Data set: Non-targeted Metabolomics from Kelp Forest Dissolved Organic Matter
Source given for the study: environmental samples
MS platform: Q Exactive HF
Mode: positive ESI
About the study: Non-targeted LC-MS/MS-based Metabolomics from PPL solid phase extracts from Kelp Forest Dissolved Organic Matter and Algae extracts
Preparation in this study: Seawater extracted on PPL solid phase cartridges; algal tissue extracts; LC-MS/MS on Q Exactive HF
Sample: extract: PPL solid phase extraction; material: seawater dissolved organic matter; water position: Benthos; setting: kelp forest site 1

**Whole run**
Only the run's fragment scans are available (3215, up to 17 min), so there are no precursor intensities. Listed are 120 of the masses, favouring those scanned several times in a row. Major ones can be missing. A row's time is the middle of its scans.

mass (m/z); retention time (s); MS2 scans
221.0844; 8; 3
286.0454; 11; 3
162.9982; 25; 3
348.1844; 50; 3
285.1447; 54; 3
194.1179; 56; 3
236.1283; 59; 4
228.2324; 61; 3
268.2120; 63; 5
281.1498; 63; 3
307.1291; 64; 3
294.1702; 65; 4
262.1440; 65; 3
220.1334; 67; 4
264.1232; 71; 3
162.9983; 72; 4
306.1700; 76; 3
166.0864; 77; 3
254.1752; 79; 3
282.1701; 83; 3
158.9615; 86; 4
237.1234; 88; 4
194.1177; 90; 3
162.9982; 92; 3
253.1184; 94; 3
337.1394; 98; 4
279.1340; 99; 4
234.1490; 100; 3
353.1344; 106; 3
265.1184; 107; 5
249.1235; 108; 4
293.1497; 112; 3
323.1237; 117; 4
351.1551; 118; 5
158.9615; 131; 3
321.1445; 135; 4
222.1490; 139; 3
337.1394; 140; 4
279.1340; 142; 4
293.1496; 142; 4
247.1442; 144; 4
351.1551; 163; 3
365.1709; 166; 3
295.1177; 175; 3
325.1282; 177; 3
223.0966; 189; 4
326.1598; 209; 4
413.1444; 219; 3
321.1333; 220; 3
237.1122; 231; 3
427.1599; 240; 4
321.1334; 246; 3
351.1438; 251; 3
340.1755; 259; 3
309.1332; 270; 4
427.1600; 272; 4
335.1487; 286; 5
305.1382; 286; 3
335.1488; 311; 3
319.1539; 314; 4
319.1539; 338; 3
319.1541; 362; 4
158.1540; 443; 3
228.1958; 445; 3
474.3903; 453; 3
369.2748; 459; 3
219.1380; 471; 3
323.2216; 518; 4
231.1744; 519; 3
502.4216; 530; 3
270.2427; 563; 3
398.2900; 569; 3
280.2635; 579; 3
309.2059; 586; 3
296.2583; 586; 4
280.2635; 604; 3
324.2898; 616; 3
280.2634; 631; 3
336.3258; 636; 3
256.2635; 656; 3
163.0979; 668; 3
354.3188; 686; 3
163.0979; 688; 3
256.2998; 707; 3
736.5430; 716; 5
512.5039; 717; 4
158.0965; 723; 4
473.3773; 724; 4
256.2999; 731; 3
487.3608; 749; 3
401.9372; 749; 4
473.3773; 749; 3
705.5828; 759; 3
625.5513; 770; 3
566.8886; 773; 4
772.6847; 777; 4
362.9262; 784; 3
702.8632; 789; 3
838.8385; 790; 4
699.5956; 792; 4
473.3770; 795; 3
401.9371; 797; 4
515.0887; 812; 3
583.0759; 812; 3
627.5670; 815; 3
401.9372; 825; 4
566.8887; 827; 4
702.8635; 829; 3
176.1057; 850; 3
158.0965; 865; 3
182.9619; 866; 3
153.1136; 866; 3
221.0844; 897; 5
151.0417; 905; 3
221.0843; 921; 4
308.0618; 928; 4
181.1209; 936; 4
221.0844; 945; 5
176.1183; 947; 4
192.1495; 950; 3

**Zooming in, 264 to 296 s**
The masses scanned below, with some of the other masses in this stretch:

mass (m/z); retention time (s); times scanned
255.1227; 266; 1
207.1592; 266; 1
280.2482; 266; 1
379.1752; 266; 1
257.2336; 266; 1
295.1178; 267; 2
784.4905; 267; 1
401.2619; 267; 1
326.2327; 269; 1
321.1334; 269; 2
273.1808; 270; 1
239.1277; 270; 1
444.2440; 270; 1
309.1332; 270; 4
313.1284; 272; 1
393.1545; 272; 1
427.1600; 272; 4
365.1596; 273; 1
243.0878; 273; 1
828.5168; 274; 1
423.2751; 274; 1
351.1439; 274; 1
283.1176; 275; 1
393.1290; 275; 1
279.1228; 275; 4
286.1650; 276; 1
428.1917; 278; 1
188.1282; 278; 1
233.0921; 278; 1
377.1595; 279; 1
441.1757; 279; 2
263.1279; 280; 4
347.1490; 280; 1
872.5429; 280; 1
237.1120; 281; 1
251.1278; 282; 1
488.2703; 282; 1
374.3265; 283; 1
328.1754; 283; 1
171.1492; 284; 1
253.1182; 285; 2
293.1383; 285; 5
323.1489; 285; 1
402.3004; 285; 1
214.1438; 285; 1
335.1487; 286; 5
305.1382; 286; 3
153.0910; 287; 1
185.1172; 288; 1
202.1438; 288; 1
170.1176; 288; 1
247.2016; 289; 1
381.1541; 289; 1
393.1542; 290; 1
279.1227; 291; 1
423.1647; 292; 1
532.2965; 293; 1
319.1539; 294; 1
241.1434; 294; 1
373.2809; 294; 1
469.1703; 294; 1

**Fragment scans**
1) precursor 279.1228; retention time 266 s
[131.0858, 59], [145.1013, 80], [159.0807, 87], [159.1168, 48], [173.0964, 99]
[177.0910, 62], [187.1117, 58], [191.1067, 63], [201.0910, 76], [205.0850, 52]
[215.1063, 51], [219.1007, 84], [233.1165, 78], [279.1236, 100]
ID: Composition C15H19O5+; not identified further. Confidence 1.00.
Peak formulas, by exact mass: 279.1236: C15H19O5+ precursor; 215.1063: C14H15O2+ (CH2O2 + H2O lost); 201.0910: C13H13O2+ (C2H6O3 lost); 191.1067: C12H15O2+ (C3H4O3 lost); 187.1117: C13H15O+ (C2H4O4 lost); 177.0910: C11H13O2+; 173.0964: C12H13O+; 159.1168: C12H15+; 159.0807: C11H11O+; 145.1013: C11H13+; 131.0858: C10H11+

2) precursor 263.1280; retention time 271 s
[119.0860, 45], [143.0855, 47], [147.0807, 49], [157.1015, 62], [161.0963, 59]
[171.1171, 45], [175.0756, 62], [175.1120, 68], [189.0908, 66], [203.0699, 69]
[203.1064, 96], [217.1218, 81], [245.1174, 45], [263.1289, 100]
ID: Composition C15H19O4+; not identified further. Confidence 1.00.
Peak formulas, by exact mass: 263.1289: C15H19O4+ precursor; 245.1174: C15H17O3+ (H2O lost); 203.1064: C13H15O2+ (C2H4O2 lost); 203.0699: C12H11O3+ (C3H8O lost); 189.0908: C12H13O2+ (C3H6O2 lost); 175.1120: C12H15O+ (C3H4O3 lost); 175.0756: C11H11O2+ (C4H8O2 lost); 171.1171: C13H15+ (C2H4O4 lost); 161.0963: C11H13O+; 157.1015: C12H13+; 147.0807: C10H11O+; 143.0855: C11H11+; 119.0860: C9H11+

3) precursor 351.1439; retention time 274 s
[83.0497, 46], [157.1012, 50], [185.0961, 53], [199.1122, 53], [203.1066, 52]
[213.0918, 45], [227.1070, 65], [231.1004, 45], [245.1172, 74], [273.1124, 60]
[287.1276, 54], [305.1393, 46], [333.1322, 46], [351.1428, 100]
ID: C18H23O7+; most likely C18H22O7 as [M+H]+. No structure assigned. Confidence 0.88.
Peak formulas, by exact mass: 351.1428: C18H23O7+ precursor; 305.1393: C17H21O5+ (CH2O2 lost); 273.1124: C16H17O4+ (C2H6O3 lost); 245.1172: C15H17O3+; 227.1070: C15H15O2+; 213.0918: C14H13O2+; 203.1066: C13H15O2+; 199.1122: C14H15O+; 185.0961: C13H13O+; 157.1012: C12H13+; 83.0497: C5H7O+

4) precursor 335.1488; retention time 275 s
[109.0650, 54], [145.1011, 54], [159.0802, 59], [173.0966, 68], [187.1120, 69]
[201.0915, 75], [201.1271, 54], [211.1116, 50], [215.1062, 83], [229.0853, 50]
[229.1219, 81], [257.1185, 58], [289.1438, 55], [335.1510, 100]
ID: Composition C18H23O6+; not identified further. Confidence 1.00.
Peak formulas, by exact mass: 335.1510: C18H23O6+ precursor; 289.1438: C17H21O4+ (CH2O2 lost); 257.1185: C16H17O3+ (C2H6O3 lost); 211.1116: C15H15O+; 201.1271: C14H17O+; 201.0915: C13H13O2+; 187.1120: C13H15O+; 173.0966: C12H13O+; 159.0802: C11H11O+; 145.1011: C11H13+; 109.0650: C7H9O+

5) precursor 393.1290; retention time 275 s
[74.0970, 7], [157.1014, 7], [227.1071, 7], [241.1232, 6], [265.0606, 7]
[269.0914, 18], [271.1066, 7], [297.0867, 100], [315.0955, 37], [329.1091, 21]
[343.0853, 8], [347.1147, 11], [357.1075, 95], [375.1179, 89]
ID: Ion formula probably C18H21N2O8+.

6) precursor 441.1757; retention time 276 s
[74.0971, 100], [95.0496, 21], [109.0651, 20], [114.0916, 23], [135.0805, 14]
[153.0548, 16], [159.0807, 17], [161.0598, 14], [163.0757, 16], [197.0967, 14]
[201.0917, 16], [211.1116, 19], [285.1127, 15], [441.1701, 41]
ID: Ion formula probably C21H29O10+. Confidence 0.60.
Peak formulas, by exact mass: 211.1116: C15H15O+; 201.0917: C13H13O2+; 197.0967: C14H13O+; 163.0757: C10H11O2+; 161.0598: C10H9O2+; 159.0807: C11H11O+; 153.0548: C8H9O3+; 135.0805: C9H11O+; 109.0651: C7H9O+; 95.0496: C6H7O+

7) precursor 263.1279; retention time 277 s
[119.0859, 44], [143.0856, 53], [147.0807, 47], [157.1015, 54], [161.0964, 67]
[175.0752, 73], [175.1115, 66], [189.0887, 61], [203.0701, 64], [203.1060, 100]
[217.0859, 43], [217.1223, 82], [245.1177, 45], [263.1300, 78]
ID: Composition C15H19O4+; not identified further. Confidence 1.00.
Peak formulas, by exact mass: 263.1300: C15H19O4+ precursor; 245.1177: C15H17O3+ (H2O lost); 217.1223: C14H17O2+ (CH2O2 lost); 217.0859: C13H13O3+ (C2H6O lost); 203.0701: C12H11O3+ (C3H8O lost); 175.1115: C12H15O+ (C3H4O3 lost); 175.0752: C11H11O2+ (C4H8O2 lost); 161.0964: C11H13O+; 157.1015: C12H13+; 147.0807: C10H11O+; 143.0856: C11H11+; 119.0859: C9H11+

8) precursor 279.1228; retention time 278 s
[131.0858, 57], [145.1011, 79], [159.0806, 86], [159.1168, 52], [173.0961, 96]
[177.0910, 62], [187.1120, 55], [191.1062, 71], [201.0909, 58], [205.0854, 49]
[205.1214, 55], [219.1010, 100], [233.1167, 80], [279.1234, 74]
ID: Composition C15H19O5+; not identified further. Confidence 1.00.
Peak formulas, by exact mass: 279.1234: C15H19O5+ precursor; 201.0909: C13H13O2+ (C2H6O3 lost); 187.1120: C13H15O+ (C2H4O4 lost); 177.0910: C11H13O2+; 173.0961: C12H13O+; 159.1168: C12H15+; 159.0806: C11H11O+; 145.1011: C11H13+; 131.0858: C10H11+

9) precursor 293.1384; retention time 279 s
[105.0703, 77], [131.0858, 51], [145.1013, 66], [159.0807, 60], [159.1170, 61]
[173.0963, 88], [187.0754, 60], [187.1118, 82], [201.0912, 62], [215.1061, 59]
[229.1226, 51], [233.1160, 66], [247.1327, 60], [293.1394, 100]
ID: Composition C16H21O5+; not identified further. Confidence 1.00.
Peak formulas, by exact mass: 293.1394: C16H21O5+ precursor; 247.1327: C15H19O3+ (CH2O2 lost); 229.1226: C15H17O2+ (CH2O2 + H2O lost); 201.0912: C13H13O2+ (C3H8O3 lost); 187.1118: C13H15O+; 187.0754: C12H11O2+; 173.0963: C12H13O+; 159.1170: C12H15+; 159.0807: C11H11O+; 145.1013: C11H13+; 131.0858: C10H11+; 105.0703: C8H9+

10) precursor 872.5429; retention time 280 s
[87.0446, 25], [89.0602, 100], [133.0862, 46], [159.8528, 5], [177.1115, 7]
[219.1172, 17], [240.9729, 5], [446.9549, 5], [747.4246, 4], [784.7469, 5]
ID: Likely OCCOCCOCCOCCOCCOCCOCCOCCOCCOCCOCCOCCOCCOCCOCCOCCOCCOCCOCCO (C38H78O20, [M+NH4]+). Confidence 0.72. Likely class: Organooxygen compounds.
Possible structures for C38H78O20 [M+NH4]+ (probability): OCCOCCOCCOCCOCCOCCOCCOCCOCCOCCOCCOCCOCCOCCOCCOCCOCCOCCOCCO (0.72); other (0.28)
Peak formulas, by exact mass: 219.1172: C17H15+; 133.0862: C6H13O3+ (piece *CCOCCOCCO); 89.0602: C4H9O2+ (piece *CCOCCO); 87.0446: C4H7O2+

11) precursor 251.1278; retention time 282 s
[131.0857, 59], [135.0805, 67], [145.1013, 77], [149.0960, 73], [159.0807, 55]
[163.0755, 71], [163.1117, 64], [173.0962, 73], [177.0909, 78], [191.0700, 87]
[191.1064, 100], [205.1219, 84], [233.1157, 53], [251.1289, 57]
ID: C14H19O4+; most likely C14H18O4 as [M+H]+. No structure assigned. Confidence 0.87.
Peak formulas, by exact mass: 251.1289: C14H19O4+ precursor; 205.1219: C13H17O2+ (CH2O2 lost); 191.1064: C12H15O2+ (C2H4O2 lost); 191.0700: C11H11O3+ (C3H8O lost); 177.0909: C11H13O2+ (C3H6O2 lost); 173.0962: C12H13O+ (C2H6O3 lost); 163.1117: C11H15O+ (C3H4O3 lost); 163.0755: C10H11O2+ (C4H8O2 lost); 159.0807: C11H11O+ (C3H8O3 lost); 149.0960: C10H13O+; 145.1013: C11H13+; 135.0805: C9H11O+; 131.0857: C10H11+

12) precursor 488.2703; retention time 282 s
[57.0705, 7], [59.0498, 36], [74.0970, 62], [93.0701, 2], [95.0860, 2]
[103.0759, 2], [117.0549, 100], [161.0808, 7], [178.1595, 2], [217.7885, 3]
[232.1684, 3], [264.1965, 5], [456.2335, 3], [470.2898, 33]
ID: Ion formula probably C20H42NO12+. Confidence 0.72.
Peak formulas, by exact mass: 264.1965: C16H26NO2+; 161.0808: C7H13O4+; 117.0549: C5H9O3+; 59.0498: C3H7O+; 57.0705: C4H9+

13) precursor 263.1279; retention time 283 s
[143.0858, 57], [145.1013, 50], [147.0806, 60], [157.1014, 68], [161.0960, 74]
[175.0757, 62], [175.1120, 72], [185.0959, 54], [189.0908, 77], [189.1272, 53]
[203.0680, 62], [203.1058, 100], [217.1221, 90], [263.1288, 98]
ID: Composition C15H19O4+; not identified further. Confidence 1.00.
Peak formulas, by exact mass: 263.1288: C15H19O4+ precursor; 217.1221: C14H17O2+ (CH2O2 lost); 189.1272: C13H17O+ (C2H2O3 lost); 189.0908: C12H13O2+ (C3H6O2 lost); 185.0959: C13H13O+ (C2H6O3 lost); 175.1120: C12H15O+ (C3H4O3 lost); 175.0757: C11H11O2+ (C4H8O2 lost); 161.0960: C11H13O+; 157.1014: C12H13+; 147.0806: C10H11O+; 145.1013: C11H13+; 143.0858: C11H11+

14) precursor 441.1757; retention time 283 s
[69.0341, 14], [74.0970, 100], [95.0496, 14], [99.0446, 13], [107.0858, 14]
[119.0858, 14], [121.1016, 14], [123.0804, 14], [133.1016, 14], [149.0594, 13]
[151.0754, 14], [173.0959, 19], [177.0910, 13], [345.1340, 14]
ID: Ion formula probably C21H29O10+. Confidence 0.74.
Peak formulas, by exact mass: 345.1340: C19H21O6+; 177.0910: C11H13O2+; 173.0959: C12H13O+; 151.0754: C9H11O2+; 149.0594: C9H9O2+; 133.1016: C10H13+; 123.0804: C8H11O+; 121.1016: C9H13+; 119.0858: C9H11+; 107.0858: C8H11+; 99.0446: C5H7O2+; 95.0496: C6H7O+; 69.0341: C4H5O+

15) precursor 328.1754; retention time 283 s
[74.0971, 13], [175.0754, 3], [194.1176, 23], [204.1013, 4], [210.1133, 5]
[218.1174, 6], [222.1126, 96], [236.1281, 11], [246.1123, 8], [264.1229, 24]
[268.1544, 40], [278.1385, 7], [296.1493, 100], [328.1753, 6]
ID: C16H26NO6+; most likely C16H25NO6 as [M+H]+. No structure assigned. Confidence 0.87.
Peak formulas, by exact mass: 328.1753: C16H26NO6+ precursor; 296.1493: C15H22NO5+ (CH4O lost); 278.1385: C15H20NO4+; 268.1544: C14H22NO4+ (C2H4O2 lost); 264.1229: C14H18NO4+; 246.1123: C14H16NO3+; 236.1281: C13H18NO3+ (C3H8O3 lost); 222.1126: C12H16NO3+; 218.1174: C13H16NO2+; 210.1133: C11H16NO3+; 194.1176: C11H16NO2+; 74.0971: C4H12N+

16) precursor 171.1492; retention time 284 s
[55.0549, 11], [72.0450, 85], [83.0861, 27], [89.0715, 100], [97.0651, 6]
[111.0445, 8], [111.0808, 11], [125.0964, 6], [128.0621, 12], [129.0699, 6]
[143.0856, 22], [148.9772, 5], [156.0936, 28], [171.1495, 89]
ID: Tentatively 3-Cyclohexyl-1,1-dimethylurea, CN(C)C(=O)NC1CCCCC1 (C9H18N2O, [M+H]+). A better scan would help confirm this. Confidence 0.52.
Possible structures for C9H18N2O [M+H]+ (probability): 3-Cyclohexyl-1,1-dimethylurea, CN(C)C(=O)NC1CCCCC1 (0.52); other (0.48)
Peak formulas, by exact mass: 171.1495: C9H19N2O+ precursor; 125.0964: C8H13O+ (CH6N2 lost); 111.0808: C7H11O+ (C2H8N2 lost); 97.0651: C6H9O+ (C3H10N2 lost); 89.0715: C3H9N2O+ (C6H10 lost); 83.0861: C6H11+ (C3H8N2O lost); 72.0450: C3H6NO+ (C6H13N lost); 55.0549: C4H7+

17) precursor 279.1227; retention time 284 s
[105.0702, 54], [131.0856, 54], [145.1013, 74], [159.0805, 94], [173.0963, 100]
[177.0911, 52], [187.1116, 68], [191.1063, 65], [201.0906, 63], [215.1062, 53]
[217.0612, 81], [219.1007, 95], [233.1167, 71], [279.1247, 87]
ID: Composition C15H19O5+; not identified further. Confidence 1.00.
Peak formulas, by exact mass: 279.1247: C15H19O5+ precursor; 191.1063: C12H15O2+ (C3H4O3 lost); 187.1116: C13H15O+ (C2H4O4 lost); 177.0911: C11H13O2+; 173.0963: C12H13O+; 159.0805: C11H11O+; 145.1013: C11H13+; 131.0856: C10H11+; 105.0702: C8H9+

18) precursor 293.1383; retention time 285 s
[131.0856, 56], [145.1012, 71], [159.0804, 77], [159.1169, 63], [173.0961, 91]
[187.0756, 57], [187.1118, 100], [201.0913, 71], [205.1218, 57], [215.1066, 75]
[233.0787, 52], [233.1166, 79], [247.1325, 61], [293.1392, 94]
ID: Composition C16H21O5+; not identified further. Confidence 1.00.
Peak formulas, by exact mass: 293.1392: C16H21O5+ precursor; 215.1066: C14H15O2+ (C2H6O3 lost); 201.0913: C13H13O2+ (C3H8O3 lost); 187.1118: C13H15O+; 187.0756: C12H11O2+; 173.0961: C12H13O+; 159.1169: C12H15+; 159.0804: C11H11O+; 145.1012: C11H13+; 131.0856: C10H11+

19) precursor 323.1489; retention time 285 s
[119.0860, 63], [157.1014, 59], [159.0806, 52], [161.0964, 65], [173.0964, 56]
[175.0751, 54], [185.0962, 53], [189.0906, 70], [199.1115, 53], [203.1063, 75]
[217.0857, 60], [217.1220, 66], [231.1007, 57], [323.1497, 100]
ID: C17H23O6+; most likely C17H22O6 as [M+H]+. No structure assigned. Confidence 0.87.
Peak formulas, by exact mass: 323.1497: C17H23O6+ precursor; 217.1220: C14H17O2+; 217.0857: C13H13O3+; 203.1063: C13H15O2+; 199.1115: C14H15O+; 185.0962: C13H13O+; 175.0751: C11H11O2+; 173.0964: C12H13O+; 161.0964: C11H13O+; 159.0806: C11H11O+; 157.1014: C12H13+; 119.0860: C9H11+

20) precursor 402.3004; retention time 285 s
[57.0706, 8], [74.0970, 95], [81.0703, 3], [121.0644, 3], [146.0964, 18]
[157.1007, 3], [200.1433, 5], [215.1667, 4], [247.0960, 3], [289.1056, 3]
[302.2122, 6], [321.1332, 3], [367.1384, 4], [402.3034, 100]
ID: C25H40NO3+; most likely C25H39NO3 as [M+H]+. No structure assigned. Confidence 0.75.
Possible structures for C25H39NO3 [M+H]+ (probability): 7-[12-(diethylamino)dodecoxy]chromen-2-one, CCN(CC)CCCCCCCCCCCCOc1ccc2ccc(=O)oc2c1 (0.14); other (0.86)
Peak formulas, by exact mass: 402.3034: C25H40NO3+ precursor; 302.2122: C19H28NO2+; 200.1433: C14H18N+; 146.0964: C10H12N+; 74.0970: C4H12N+; 57.0706: C4H9+

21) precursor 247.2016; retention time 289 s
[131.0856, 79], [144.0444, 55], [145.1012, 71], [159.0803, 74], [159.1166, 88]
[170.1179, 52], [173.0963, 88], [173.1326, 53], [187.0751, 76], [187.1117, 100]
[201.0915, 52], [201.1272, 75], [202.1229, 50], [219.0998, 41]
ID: Unassigned.

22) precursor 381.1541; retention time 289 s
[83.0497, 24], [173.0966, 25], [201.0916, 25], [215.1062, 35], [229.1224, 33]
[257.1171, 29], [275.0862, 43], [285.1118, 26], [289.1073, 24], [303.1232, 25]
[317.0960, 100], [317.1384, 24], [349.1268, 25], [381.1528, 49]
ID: C19H25O8+; most likely C19H24O8 as [M+H]+. No structure assigned. Confidence 0.77.
Possible structures for C19H24O8 [M+H]+ (probability): 8-Oxodiacetoxyscirpenol, CC(=O)OCC12CC(=O)C(C)=CC1OC1C(O)C(OC(C)=O)C2(C)C12CO2 (0.20); 3,15-Diacetyldeoxynivalenol, CC(=O)OCC12C(C=C(C)C(=O)C1O)OC1C(OC(C)=O)CC2(C)C12CO2 (0.14); other (0.66)
Peak formulas, by exact mass: 381.1528: C19H25O8+ precursor; 317.1384: C18H21O5+ (CH2O2 + H2O lost); 303.1232: C17H19O5+ (C2H6O3 lost); 289.1073: C16H17O5+ (C3H8O3 lost); 257.1171: C16H17O3+; 229.1224: C15H17O2+; 201.0916: C13H13O2+; 173.0966: C12H13O+; 83.0497: C5H7O+

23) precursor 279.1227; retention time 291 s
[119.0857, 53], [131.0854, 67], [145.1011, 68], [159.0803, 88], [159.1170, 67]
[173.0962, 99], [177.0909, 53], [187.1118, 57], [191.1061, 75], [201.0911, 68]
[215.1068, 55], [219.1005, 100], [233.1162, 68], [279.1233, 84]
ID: Composition C15H19O5+; not identified further. Confidence 1.00.
Peak formulas, by exact mass: 279.1233: C15H19O5+ precursor; 215.1068: C14H15O2+ (CH2O2 + H2O lost); 201.0911: C13H13O2+ (C2H6O3 lost); 187.1118: C13H15O+ (C2H4O4 lost); 177.0909: C11H13O2+; 173.0962: C12H13O+; 159.1170: C12H15+; 159.0803: C11H11O+; 145.1011: C11H13+; 131.0854: C10H11+; 119.0857: C9H11+

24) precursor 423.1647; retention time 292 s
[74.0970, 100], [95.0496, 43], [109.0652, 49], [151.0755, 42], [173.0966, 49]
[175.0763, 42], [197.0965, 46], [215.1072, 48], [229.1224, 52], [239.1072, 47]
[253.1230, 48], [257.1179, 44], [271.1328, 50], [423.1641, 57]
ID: Ion formula probably C21H27O9+. Confidence 0.83.
Peak formulas, by exact mass: 423.1641: C21H27O9+ precursor; 271.1328: C17H19O3+; 257.1179: C16H17O3+; 253.1230: C17H17O2+; 239.1072: C16H15O2+; 229.1224: C15H17O2+; 215.1072: C14H15O2+; 197.0965: C14H13O+; 175.0763: C11H11O2+; 173.0966: C12H13O+; 151.0755: C9H11O2+; 109.0652: C7H9O+; 95.0496: C6H7O+

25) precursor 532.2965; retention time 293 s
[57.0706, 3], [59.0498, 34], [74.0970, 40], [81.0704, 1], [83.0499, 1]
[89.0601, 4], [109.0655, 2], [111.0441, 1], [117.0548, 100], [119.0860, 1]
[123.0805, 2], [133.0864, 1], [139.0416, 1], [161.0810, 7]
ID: Ion formula probably C22H46NO13+. Confidence 0.76. Likely class: Carboxylic acids and derivatives.
Peak formulas, by exact mass: 161.0810: C7H13O4+; 117.0548: C5H9O3+; 59.0498: C3H7O+

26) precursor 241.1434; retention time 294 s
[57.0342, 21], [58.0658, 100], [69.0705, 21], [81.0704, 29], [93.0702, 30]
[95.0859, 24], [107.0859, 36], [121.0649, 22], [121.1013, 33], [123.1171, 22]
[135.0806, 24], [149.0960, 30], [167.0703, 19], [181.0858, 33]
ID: C13H21O4+; most likely C13H20O4 as [M+H]+. No structure assigned. Confidence 0.84.
Peak formulas, by exact mass: 181.0858: C10H13O3+ (C3H8O lost); 167.0703: C9H11O3+ (C4H10O lost); 149.0960: C10H13O+ (C3H8O3 lost); 135.0806: C9H11O+; 123.1171: C9H15+; 121.1013: C9H13+; 121.0649: C8H9O+; 107.0859: C8H11+; 95.0859: C7H11+; 93.0702: C7H9+; 81.0704: C6H9+; 69.0705: C5H9+; 57.0342: C3H5O+

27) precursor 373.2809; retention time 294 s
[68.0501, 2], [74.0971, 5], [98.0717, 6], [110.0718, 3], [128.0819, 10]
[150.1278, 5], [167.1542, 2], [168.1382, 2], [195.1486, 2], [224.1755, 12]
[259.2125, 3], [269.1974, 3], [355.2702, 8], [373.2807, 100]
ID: C18H37N4O4+; most likely C18H36N4O4 as [M+H]+. No structure assigned. Confidence 0.76.
Peak formulas, by exact mass: 373.2807: C18H37N4O4+ precursor; 269.1974: C13H25N4O2+; 224.1755: C12H22N3O+; 168.1382: C10H18NO+; 167.1542: C10H19N2+; 150.1278: C10H16N+; 128.0819: C5H10N3O+; 110.0718: C5H8N3+; 98.0717: C4H8N3+; 74.0971: C4H12N+; 68.0501: C4H6N+

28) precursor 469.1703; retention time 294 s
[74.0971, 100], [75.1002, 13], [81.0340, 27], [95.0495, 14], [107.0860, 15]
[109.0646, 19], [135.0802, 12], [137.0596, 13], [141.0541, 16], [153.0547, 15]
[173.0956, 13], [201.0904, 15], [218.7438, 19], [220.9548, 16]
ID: Ion formula probably C22H29O11+. Confidence 0.62.
Peak formulas, by exact mass: 173.0956: C12H13O+; 153.0547: C8H9O3+; 141.0541: C7H9O3+; 137.0596: C8H9O2+; 135.0802: C9H11O+; 109.0646: C7H9O+; 107.0860: C8H11+; 95.0495: C6H7O+; 81.0340: C5H5O+

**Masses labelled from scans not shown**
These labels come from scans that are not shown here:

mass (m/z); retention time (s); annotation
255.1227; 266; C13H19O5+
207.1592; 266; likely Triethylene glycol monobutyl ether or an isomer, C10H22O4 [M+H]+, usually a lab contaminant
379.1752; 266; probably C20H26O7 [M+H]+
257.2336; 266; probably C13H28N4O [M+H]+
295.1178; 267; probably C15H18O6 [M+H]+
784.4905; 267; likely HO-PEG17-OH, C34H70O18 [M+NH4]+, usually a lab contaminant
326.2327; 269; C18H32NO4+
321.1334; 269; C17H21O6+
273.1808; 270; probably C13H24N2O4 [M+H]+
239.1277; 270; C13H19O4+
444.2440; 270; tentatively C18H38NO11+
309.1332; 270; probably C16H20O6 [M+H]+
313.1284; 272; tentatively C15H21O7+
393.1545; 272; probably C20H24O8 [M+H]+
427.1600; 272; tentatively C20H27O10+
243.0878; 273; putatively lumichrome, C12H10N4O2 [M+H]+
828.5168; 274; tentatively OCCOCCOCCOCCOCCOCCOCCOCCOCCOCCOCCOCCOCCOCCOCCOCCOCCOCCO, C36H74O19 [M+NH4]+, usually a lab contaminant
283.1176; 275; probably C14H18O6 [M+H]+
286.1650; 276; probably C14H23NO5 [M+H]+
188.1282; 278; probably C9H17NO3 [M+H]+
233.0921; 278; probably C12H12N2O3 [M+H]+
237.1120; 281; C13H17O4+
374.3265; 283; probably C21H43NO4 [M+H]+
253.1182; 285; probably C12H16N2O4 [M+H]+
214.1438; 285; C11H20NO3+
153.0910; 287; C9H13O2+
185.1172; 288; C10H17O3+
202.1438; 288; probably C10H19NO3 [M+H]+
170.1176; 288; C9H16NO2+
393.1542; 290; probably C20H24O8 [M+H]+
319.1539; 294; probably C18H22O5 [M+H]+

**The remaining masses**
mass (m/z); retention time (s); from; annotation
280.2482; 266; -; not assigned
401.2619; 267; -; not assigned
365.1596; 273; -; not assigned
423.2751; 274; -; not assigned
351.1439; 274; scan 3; probably C18H22O7 [M+H]+
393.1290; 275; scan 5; tentatively C18H21N2O8+
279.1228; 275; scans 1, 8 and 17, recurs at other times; C15H19O5+ (perhaps background, or a peak's tail)
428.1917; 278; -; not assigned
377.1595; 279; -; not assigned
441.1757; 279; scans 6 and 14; tentatively C21H29O10+
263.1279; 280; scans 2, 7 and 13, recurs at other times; C15H19O4+ (perhaps background, or a peak's tail)
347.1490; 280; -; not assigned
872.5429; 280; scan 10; likely OCCOCCOCCOCCOCCOCCOCCOCCOCCOCCOCCOCCOCCOCCOCCOCCOCCOCCOCCO, C38H78O20 [M+NH4]+, usually a lab contaminant
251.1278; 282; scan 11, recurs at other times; probably C14H18O4 [M+H]+ (perhaps background, or a peak's tail)
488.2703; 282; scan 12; tentatively C20H42NO12+
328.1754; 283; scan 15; probably C16H25NO6 [M+H]+
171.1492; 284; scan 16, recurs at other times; tentatively 3-Cyclohexyl-1,1-dimethylurea, C9H18N2O [M+H]+ (perhaps background, or a peak's tail)
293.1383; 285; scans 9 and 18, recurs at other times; C16H21O5+ (perhaps background, or a peak's tail)
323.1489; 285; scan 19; probably C17H22O6 [M+H]+
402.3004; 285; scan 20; probably C25H39NO3 [M+H]+
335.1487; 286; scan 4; C18H23O6+
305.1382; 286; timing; probably [M+H-H2O]+ of the molecule that gives 323.1489 (C17H22O6)
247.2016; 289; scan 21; not assigned
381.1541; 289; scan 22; probably C19H24O8 [M+H]+
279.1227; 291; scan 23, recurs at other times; C15H19O5+ (perhaps background, or a peak's tail)
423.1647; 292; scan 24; tentatively C21H27O9+
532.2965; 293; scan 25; tentatively C22H46NO13+
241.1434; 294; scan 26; probably C13H20O4 [M+H]+
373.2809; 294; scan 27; probably C18H36N4O4 [M+H]+
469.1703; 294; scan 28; tentatively C22H29O11+

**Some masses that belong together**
- At 285 s, 2 masses probably come from one molecule, C17H22O6: 323.1489 [M+H]+ and 305.1382 [M+H-H2O]+.